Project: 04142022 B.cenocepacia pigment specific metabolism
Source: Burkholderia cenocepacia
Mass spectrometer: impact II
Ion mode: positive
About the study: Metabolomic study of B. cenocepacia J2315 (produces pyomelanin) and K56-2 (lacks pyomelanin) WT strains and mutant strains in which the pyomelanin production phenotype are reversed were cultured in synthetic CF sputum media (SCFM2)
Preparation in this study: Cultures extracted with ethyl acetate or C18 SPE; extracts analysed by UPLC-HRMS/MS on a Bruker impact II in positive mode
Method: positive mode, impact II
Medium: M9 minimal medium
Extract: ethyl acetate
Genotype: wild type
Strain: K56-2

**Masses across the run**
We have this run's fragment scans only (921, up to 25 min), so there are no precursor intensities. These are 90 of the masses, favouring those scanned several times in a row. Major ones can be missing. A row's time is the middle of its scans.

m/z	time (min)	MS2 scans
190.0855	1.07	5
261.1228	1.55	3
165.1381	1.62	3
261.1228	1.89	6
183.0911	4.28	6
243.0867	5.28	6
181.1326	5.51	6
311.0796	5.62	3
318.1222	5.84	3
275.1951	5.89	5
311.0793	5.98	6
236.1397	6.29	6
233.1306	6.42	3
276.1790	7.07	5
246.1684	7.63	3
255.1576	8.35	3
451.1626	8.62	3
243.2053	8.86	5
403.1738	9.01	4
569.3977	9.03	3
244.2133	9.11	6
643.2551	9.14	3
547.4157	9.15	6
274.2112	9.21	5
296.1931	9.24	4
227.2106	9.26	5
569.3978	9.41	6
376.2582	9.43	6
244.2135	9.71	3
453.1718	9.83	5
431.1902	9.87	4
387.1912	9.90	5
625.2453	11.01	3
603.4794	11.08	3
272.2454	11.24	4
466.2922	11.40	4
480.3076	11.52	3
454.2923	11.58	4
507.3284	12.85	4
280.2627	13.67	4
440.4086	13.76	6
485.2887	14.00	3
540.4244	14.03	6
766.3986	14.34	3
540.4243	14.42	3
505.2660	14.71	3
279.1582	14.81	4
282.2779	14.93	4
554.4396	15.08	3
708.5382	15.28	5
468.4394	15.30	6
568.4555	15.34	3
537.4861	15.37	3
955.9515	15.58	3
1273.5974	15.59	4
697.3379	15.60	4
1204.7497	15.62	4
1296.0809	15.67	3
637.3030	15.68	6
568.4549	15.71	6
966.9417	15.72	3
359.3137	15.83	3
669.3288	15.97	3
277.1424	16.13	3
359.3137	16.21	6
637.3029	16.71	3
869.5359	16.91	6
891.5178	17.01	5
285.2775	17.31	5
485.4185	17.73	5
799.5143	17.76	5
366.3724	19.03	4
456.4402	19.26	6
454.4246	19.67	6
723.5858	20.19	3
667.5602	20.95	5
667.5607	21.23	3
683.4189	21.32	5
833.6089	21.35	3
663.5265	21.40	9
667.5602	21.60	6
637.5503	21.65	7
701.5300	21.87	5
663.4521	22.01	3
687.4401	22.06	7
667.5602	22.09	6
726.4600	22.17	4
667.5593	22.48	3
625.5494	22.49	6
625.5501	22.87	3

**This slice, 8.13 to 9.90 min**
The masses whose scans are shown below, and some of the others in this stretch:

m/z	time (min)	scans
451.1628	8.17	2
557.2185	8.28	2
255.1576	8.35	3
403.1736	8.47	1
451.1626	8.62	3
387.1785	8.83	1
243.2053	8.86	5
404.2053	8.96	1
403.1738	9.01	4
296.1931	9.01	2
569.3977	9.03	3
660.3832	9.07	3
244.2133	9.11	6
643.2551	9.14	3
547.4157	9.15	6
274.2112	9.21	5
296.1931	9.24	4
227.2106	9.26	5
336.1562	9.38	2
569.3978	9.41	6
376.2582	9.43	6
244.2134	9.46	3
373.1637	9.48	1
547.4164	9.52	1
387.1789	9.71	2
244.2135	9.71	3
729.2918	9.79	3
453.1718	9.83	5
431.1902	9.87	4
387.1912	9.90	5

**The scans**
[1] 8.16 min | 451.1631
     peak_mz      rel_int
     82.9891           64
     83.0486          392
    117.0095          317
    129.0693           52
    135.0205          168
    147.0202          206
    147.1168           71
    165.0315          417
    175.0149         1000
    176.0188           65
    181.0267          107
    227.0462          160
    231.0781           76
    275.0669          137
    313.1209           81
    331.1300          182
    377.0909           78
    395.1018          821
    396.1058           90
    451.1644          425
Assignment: Mass differences fit C4H8 to 395.1018. Tentative composition C19H33O8P2+.

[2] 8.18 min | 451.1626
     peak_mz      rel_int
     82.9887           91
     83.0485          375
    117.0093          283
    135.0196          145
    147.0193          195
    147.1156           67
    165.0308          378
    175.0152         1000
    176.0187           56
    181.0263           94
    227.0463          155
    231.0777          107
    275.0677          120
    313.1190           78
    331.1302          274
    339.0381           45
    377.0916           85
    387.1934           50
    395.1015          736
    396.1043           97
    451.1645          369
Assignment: Mass differences fit C4H8 to 395.1015. Tentative composition C19H33O8P2+.

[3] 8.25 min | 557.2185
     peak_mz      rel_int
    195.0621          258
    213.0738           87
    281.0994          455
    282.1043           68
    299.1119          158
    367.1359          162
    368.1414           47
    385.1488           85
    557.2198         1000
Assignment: [M+Na]+ of C24H38O13, probably CC(O)CC(=O)OC(C)CC(=O)OC(C)CC(=O)OC(C)CC(=O)OC(C)CC(=O)OC(C)CC(=O)O. Class: Carboxylic acids and derivatives.
Possible structures for C24H38O13 [M+Na]+ (probability):
- CC(O)CC(=O)OC(C)CC(=O)OC(C)CC(=O)OC(C)CC(=O)OC(C)CC(=O)OC(C)CC(=O)O 0.78
- none of these 0.22

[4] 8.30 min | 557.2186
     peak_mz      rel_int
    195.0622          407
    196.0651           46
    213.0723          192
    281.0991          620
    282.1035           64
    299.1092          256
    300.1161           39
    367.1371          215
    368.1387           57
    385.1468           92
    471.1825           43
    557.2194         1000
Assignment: [M+Na]+ of C24H38O13, probably CC(O)CC(=O)OC(C)CC(=O)OC(C)CC(=O)OC(C)CC(=O)OC(C)CC(=O)OC(C)CC(=O)O. Class: Carboxylic acids and derivatives.
Possible structures for C24H38O13 [M+Na]+ (probability):
- CC(O)CC(=O)OC(C)CC(=O)OC(C)CC(=O)OC(C)CC(=O)OC(C)CC(=O)OC(C)CC(=O)O 0.79
- none of these 0.21

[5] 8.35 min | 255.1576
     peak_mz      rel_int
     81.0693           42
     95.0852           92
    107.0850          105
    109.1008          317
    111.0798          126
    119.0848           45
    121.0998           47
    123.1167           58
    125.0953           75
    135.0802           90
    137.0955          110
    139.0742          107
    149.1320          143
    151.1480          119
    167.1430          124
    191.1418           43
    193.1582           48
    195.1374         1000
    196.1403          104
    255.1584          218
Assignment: Mass differences fit C2H4O2 to 195.1374, C6H10O4 to 109.1008. Likely formula C14H22O4 ([M+H]+, ion C14H23O4+).

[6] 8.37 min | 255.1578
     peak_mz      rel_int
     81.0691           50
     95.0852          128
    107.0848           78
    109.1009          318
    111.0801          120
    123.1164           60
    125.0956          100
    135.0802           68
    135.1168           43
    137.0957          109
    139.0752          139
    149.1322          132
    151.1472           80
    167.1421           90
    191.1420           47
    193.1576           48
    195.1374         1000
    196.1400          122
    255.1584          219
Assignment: Mass differences fit C2H4O2 to 195.1374, C6H10O4 to 109.1009. Likely formula C14H22O4 ([M+H]+, ion C14H23O4+).

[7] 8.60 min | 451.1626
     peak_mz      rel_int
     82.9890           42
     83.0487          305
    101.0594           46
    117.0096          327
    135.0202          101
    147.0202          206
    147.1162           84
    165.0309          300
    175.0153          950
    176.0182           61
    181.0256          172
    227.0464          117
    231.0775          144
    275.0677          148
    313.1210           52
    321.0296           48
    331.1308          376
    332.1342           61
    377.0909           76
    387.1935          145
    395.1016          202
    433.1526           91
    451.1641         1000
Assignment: Mass differences fit C4H8 to 395.1016. Tentative composition C19H33O8P2+.

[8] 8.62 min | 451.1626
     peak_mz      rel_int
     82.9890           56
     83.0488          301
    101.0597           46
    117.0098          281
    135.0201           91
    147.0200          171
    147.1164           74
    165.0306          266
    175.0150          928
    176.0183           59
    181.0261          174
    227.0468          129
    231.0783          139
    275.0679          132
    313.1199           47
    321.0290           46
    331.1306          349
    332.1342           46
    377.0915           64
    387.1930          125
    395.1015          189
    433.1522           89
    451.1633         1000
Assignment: Mass differences fit C4H8 to 395.1015. Tentative composition C19H33O8P2+.

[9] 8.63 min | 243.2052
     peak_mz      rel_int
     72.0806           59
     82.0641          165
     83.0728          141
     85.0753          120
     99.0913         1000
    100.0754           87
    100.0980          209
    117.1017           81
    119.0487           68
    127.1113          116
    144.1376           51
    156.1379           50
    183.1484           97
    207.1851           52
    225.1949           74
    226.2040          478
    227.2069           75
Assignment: Tentative composition C13H27N2O2+.

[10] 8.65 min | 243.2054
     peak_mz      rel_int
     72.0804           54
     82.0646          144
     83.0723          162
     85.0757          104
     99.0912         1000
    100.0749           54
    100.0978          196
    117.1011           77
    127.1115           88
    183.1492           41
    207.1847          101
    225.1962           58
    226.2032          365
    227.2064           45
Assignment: Mass differences fit 2 H2O to 207.1847. Tentative composition C13H27N2O2+.

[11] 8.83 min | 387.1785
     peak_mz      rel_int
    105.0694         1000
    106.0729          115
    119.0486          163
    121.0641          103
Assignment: [M+H]+ of C22H26O6; best candidate, uncertain: Cc1ccc(C2OC3COC(c4ccc(C)cc4)OC3C(C(O)CO)O2)cc1.
Possible structures for C22H26O6 [M+H]+ (probability):
- Cc1ccc(C2OC3COC(c4ccc(C)cc4)OC3C(C(O)CO)O2)cc1 0.51
- Cc1ccc(C2OCC(C3OC(c4ccc(C)cc4)OC3C(O)CO)O2)cc1 0.05
- Cc1ccc(C2OCC(C(O)C(O)C3COC(c4ccc(C)cc4)O3)O2)cc1 0.04
- none of these 0.40

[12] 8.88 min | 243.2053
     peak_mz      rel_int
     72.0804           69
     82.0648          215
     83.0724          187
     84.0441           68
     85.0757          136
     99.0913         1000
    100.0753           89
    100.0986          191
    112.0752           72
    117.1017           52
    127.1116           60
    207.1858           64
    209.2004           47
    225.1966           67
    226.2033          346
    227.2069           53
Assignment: Tentative composition C13H27N2O2+.

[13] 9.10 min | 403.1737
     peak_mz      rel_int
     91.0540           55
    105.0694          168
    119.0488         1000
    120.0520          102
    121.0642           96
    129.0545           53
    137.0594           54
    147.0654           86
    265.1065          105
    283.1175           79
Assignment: Likely formula C22H26O7 ([M+H]+, ion C22H27O7+).
Possible structures for C22H26O7 [M+H]+ (probability):
- Cc1ccc(C2OC3COC(c4ccc(CO)cc4)OC3C(C(O)CO)O2)cc1 (in silico) 0.06
- Cc1ccc(C2OCC3OC(c4ccc(CO)cc4)OC(C(O)CO)C3O2)cc1 (in silico) 0.04
- Cc1ccc(C(=O)OCC(O)C(O)C(O)C2COC(c3ccc(C)cc3)O2)cc1 (in silico) 0.04
- none of these 0.86

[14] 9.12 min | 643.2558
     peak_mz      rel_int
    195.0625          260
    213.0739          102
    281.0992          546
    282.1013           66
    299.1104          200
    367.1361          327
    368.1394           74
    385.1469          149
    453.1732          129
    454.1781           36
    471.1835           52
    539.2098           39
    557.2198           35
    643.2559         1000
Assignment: [M+Na]+ of C28H44O15, probably CC(O)CC(=O)OC(C)CC(=O)OC(C)CC(=O)OC(C)CC(=O)OC(C)CC(=O)OC(C)CC(=O)OC(C)CC(=O)O.
Possible structures for C28H44O15 [M+Na]+ (probability):
- CC(O)CC(=O)OC(C)CC(=O)OC(C)CC(=O)OC(C)CC(=O)OC(C)CC(=O)OC(C)CC(=O)OC(C)CC(=O)O 0.80
- none of these 0.20

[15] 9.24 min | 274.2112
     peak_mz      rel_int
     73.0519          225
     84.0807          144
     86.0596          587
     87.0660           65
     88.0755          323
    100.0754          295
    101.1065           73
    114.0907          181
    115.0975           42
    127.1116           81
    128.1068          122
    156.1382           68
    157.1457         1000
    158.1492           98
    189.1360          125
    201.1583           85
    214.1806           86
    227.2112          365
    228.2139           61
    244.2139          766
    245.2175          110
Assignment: [M+H]+ of Fragin (C13H27N3O3); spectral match. O=C(CCCCCCC)NCC(C(C)C)[N+]([O-])=NO

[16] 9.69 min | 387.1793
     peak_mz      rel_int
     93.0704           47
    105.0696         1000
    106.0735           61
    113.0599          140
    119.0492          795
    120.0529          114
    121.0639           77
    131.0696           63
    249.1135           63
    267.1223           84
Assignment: Likely formula C22H26O6 ([M+H]+, ion C22H27O6+). Class: Benzene and substituted derivatives.

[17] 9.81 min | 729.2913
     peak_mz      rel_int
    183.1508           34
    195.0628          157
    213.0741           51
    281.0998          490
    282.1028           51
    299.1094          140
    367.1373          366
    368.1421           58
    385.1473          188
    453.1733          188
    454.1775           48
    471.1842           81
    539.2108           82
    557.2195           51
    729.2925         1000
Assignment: Likely formula C32H50O17 ([M+Na]+, ion C32H50NaO17+).
Possible structures for C32H50O17 [M+Na]+ (probability):
- CC(O)CC(=O)OC(C)CC(=O)OC(C)CC(=O)OC(C)CC(=O)OC(C)CC(=O)OC(C)CC(=O)OC(C)CC(=O)OC(C)CC(=O)O (in silico) 0.23
- none of these 0.77

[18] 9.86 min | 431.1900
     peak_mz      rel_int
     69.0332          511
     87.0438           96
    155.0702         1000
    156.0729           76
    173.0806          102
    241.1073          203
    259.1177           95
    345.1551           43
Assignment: [M+H]+ of C20H30O10; best candidate, uncertain: CC1CC(=O)OC(C)CC(=O)OC(C)CC(=O)OC(C)CC(=O)OC(C)CC(=O)O1.
Possible structures for C20H30O10 [M+H]+ (probability):
- CC1CC(=O)OC(C)CC(=O)OC(C)CC(=O)OC(C)CC(=O)OC(C)CC(=O)O1 0.56
- none of these 0.44

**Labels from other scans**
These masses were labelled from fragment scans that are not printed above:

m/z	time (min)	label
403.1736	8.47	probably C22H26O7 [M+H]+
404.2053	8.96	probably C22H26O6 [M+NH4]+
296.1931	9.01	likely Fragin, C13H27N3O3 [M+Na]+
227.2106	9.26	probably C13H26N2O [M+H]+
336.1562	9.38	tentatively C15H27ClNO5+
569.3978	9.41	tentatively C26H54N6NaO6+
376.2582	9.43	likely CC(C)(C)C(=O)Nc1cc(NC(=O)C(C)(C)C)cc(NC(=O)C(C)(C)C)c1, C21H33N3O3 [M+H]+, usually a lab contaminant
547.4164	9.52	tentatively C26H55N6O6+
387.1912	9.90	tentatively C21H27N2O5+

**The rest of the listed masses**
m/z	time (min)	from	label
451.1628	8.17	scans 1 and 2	tentatively C19H33O8P2+
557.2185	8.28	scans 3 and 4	likely CC(O)CC(=O)OC(C)CC(=O)OC(C)CC(=O)OC(C)CC(=O)OC(C)CC(=O)OC(C)CC(=O)O, C24H38O13 [M+Na]+, usually a lab contaminant
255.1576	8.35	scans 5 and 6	probably C14H22O4 [M+H]+
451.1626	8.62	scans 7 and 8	tentatively C19H33O8P2+
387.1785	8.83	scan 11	tentatively Cc1ccc(C2OC3COC(c4ccc(C)cc4)OC3C(C(O)CO)O2)cc1, C22H26O6 [M+H]+
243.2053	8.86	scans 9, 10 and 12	tentatively C13H27N2O2+
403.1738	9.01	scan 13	probably C22H26O7 [M+H]+
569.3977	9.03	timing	probably [2M+Na]+ of the molecule that gives 296.1931 (likely Fragin)
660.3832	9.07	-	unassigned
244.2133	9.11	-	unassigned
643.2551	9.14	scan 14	likely CC(O)CC(=O)OC(C)CC(=O)OC(C)CC(=O)OC(C)CC(=O)OC(C)CC(=O)OC(C)CC(=O)OC(C)CC(=O)O, C28H44O15 [M+Na]+, usually a lab contaminant
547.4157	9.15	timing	probably [2M+H]+ of the molecule that gives 274.2112 (putatively Fragin)
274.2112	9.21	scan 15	putatively Fragin, C13H27N3O3 [M+H]+
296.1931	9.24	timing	probably [M+Na]+ of the molecule that gives 274.2112 (putatively Fragin)
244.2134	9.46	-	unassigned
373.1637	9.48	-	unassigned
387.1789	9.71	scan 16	probably C22H26O6 [M+H]+
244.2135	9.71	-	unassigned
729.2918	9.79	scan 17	probably C32H50O17 [M+Na]+
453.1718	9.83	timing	probably [M+Na]+ of the molecule that gives 431.1902 (C20H30O10), usually a lab contaminant
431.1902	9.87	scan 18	tentatively CC1CC(=O)OC(C)CC(=O)OC(C)CC(=O)OC(C)CC(=O)OC(C)CC(=O)O1, C20H30O10 [M+H]+, usually a lab contaminant

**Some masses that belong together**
- At 9.01 min, 2 masses probably come from one molecule, likely Fragin (C13H27N3O3): 296.1931 [M+Na]+ and 569.3977 [2M+Na]+.
- At 9.21 min, 3 masses probably come from one molecule, putatively Fragin (C13H27N3O3): 274.2112 [M+H]+, 296.1931 [M+Na]+ and 547.4157 [2M+H]+.
- At 9.87 min, 2 masses probably come from one molecule, tentatively CC1CC(=O)OC(C)CC(=O)OC(C)CC(=O)OC(C)CC(=O)OC(C)CC(=O)O1 (C20H30O10), usually a lab contaminant: 431.1902 [M+H]+ and 453.1718 [M+Na]+.